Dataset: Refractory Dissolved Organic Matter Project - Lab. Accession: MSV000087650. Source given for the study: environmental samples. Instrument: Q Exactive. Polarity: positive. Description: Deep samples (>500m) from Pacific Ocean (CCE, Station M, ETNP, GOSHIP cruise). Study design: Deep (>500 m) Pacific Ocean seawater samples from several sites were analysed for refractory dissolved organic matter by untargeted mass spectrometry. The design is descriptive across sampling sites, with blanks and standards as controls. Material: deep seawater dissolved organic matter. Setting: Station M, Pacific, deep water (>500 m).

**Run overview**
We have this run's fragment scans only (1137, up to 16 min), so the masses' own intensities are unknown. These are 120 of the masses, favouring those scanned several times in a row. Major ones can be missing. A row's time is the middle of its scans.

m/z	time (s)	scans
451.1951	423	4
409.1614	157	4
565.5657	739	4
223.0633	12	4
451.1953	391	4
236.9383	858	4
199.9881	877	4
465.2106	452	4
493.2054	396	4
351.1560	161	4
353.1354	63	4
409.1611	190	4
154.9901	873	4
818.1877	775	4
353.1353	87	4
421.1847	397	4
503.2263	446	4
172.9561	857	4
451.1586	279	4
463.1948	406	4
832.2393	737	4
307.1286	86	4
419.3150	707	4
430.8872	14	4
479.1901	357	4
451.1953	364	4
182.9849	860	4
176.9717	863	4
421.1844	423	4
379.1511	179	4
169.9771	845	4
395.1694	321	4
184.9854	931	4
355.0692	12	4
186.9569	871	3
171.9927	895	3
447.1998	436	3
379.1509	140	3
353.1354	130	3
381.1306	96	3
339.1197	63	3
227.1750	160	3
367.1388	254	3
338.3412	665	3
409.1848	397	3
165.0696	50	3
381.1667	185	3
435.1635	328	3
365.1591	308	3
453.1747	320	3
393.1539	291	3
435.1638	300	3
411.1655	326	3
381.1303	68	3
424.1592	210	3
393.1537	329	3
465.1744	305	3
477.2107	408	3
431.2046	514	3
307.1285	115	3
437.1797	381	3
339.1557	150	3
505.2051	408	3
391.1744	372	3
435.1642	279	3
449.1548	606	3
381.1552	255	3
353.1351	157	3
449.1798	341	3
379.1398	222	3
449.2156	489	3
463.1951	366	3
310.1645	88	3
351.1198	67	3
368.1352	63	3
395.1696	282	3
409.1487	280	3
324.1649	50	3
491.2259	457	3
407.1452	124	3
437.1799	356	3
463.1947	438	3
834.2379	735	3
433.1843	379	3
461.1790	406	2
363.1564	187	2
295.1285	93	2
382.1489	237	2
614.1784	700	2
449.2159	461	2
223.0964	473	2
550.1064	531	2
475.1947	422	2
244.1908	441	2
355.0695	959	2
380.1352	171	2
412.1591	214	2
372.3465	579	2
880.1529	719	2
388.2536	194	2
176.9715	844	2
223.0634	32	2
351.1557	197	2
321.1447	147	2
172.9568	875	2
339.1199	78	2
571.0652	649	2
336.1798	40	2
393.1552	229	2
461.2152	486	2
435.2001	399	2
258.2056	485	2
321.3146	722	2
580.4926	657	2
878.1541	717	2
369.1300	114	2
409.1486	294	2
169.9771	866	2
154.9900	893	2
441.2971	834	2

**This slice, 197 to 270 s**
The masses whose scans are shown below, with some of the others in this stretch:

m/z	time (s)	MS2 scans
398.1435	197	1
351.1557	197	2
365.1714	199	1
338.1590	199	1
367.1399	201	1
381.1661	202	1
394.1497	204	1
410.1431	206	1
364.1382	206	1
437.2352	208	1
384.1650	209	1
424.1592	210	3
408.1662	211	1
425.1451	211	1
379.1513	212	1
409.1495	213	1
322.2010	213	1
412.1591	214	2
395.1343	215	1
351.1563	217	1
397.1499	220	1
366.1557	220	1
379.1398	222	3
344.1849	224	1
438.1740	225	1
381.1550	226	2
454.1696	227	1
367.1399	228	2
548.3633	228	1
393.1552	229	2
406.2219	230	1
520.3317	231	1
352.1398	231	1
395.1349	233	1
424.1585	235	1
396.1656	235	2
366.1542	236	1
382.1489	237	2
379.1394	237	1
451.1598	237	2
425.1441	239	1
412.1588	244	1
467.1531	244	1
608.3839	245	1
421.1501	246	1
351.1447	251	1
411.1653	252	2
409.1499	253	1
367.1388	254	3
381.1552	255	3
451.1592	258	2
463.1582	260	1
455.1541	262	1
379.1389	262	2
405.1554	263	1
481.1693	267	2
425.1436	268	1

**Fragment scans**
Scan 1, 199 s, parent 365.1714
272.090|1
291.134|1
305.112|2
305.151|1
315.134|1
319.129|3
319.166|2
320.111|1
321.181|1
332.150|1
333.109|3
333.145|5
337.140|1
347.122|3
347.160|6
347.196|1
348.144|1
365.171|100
Tentative composition C18H25N2O6+. This scan alone may not settle the call.

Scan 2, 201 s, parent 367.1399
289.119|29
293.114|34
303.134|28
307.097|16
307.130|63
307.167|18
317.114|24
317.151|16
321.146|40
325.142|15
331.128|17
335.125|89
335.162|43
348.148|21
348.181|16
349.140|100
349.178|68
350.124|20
Reads as metal adduct ion.

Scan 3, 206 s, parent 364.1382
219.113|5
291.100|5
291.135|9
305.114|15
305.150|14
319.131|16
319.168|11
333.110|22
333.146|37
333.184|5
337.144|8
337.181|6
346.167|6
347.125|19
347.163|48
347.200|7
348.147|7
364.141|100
Composition C18H22NO7+; not identified further. This scan alone may not settle the call.

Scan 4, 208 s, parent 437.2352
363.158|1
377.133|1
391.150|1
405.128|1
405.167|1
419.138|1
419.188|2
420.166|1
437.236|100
Composition C18H38NaO10+; not identified further. This ion alone may not settle the call.

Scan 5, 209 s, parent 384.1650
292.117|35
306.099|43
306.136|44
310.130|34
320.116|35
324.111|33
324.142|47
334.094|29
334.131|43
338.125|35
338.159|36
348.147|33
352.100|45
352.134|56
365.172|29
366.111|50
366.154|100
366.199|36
Tentative composition C18H26NO8+.

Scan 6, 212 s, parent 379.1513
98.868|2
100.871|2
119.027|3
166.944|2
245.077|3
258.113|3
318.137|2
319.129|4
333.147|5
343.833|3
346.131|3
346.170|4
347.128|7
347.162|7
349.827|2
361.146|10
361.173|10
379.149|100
Tentative composition C21H24NaO5+. This scan alone may not settle the call.

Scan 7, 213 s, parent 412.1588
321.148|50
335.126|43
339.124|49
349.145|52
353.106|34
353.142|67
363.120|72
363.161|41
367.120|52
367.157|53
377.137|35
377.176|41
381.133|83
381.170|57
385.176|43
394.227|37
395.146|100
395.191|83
Unassigned.

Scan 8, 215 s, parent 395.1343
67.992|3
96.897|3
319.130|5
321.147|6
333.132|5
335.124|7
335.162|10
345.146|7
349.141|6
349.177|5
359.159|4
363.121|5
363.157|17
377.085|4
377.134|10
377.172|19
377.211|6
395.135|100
Tentative composition C19H23O9+. This scan alone may not settle the call.

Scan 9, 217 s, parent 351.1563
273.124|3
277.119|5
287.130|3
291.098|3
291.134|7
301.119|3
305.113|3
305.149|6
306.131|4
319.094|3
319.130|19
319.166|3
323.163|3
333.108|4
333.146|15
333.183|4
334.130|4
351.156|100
Reads as metal adduct ion.

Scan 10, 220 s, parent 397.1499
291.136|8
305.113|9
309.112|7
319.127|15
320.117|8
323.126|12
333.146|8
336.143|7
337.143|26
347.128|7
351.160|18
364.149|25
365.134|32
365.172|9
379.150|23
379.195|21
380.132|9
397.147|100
Reads as metal adduct ion.

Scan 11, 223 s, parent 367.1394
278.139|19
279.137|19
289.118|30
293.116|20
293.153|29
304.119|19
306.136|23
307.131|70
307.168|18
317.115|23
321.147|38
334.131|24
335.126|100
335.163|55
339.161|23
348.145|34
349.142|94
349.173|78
Reads as metal adduct ion.

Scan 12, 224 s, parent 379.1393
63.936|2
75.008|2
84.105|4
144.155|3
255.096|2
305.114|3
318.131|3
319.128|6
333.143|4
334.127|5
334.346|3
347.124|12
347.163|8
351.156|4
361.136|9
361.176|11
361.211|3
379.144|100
Tentative composition C19H23O8+. This scan alone may not settle the call.

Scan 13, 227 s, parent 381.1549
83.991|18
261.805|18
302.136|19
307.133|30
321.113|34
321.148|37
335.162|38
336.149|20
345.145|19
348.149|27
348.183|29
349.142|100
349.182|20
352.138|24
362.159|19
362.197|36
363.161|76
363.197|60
Tentative composition C19H25O8+. This scan alone may not settle the call.

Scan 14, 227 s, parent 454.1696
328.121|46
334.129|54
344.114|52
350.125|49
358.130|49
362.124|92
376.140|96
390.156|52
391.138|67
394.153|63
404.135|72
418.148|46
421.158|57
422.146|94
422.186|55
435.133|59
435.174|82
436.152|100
Tentative composition C21H28NO10+. This ion alone may not settle the call.

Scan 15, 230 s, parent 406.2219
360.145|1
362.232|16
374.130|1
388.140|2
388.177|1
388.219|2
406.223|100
Tentative composition C22H32NO6+.
Annotated peaks: 362.232 C21H32NO4+; 406.223 precursor

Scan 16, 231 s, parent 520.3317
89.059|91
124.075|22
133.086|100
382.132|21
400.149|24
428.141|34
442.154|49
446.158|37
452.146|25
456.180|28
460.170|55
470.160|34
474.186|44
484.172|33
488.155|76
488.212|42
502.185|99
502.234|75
Tentative composition C22H50NO12+. Much of the strong signal is not assigned to this ion.

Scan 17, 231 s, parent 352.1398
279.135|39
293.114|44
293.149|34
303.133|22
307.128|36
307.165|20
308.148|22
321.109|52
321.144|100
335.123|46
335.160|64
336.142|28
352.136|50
Reads as metal adduct ion.

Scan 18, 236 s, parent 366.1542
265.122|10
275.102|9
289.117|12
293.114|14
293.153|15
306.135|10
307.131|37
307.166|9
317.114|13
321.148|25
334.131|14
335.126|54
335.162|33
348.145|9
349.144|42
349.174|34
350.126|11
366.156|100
Reads as calcium adduct ion (CaC15H29NO5Na+).

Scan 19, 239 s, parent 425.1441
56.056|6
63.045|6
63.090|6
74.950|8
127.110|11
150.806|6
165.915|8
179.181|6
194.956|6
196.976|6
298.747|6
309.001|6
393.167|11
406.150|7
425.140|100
Tentative composition C20H25O10+. This scan alone may not settle the call.

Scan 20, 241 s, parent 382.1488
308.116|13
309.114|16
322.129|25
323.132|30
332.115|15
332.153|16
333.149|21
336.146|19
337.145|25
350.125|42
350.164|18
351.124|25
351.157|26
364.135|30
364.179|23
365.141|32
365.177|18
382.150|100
Tentative composition C18H24NO8+. This scan alone may not settle the call.

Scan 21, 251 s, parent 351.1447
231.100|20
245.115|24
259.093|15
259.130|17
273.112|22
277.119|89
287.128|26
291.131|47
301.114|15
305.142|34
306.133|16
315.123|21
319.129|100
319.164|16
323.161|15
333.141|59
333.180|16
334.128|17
Precursor loses 2 H2O to 315.123, CH2O2 + H2O to 287.128.

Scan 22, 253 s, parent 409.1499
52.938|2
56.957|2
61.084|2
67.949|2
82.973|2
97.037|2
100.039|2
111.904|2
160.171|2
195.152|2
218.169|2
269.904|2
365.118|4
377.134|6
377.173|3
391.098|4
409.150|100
Tentative composition C20H25O9+. This scan alone may not settle the call.

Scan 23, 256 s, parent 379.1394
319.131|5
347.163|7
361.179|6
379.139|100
Tentative composition C19H23O8+. This scan alone may not settle the call.

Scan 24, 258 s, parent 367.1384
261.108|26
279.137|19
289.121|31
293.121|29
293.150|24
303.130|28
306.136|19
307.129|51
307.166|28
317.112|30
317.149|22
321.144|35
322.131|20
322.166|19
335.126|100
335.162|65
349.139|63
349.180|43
Composition C18H23O8+; not identified further. This scan alone may not settle the call.

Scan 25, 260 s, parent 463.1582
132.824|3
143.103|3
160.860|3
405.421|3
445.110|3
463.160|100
Tentative composition C23H27O10+. This scan alone may not settle the call.

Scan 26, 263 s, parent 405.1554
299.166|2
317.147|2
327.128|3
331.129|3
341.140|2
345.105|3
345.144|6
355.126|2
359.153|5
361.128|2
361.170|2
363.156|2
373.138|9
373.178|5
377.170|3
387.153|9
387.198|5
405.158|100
Unassigned.

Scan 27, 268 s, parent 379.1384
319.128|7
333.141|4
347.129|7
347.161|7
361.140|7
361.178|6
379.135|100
Composition C19H23O8+; not identified further. This scan alone may not settle the call.

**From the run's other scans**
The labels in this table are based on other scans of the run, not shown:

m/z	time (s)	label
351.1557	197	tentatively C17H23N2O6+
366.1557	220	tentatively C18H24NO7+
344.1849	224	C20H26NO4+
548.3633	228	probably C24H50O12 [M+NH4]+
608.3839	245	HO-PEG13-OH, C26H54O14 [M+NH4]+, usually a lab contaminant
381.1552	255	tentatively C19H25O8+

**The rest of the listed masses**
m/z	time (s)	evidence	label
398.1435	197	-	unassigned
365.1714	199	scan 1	tentatively C18H25N2O6+
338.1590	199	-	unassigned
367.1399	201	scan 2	probably a metal adduct ion
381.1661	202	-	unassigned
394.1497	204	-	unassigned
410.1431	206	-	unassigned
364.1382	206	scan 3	probably C18H22NO7+
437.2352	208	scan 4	probably C18H38NaO10+
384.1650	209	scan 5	tentatively C18H26NO8+
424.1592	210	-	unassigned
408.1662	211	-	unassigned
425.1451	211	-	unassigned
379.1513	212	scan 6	tentatively C21H24NaO5+
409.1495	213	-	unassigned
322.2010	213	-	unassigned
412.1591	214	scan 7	unassigned
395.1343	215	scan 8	tentatively C19H23O9+
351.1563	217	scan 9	probably a metal adduct ion
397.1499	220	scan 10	probably a metal adduct ion
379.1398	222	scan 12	tentatively C19H23O8+
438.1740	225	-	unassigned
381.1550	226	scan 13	tentatively C19H25O8+
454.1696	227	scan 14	tentatively C21H28NO10+
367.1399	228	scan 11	probably a metal adduct ion
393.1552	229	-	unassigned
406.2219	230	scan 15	tentatively C22H32NO6+
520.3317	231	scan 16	tentatively C22H50NO12+ (the spectrum may be mixed)
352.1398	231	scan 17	probably a metal adduct ion
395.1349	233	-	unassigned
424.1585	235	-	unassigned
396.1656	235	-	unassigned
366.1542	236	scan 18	probably a calcium adduct ion
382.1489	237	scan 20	tentatively C18H24NO8+
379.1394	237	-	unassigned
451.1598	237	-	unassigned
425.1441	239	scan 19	tentatively C20H25O10+
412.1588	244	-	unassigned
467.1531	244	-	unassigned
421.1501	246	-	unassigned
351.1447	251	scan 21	unassigned
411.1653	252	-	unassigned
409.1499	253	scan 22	tentatively C20H25O9+
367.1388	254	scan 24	probably C18H23O8+
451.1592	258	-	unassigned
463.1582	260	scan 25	tentatively C23H27O10+
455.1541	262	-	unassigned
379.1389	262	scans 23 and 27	tentatively C19H23O8+
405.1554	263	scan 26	unassigned
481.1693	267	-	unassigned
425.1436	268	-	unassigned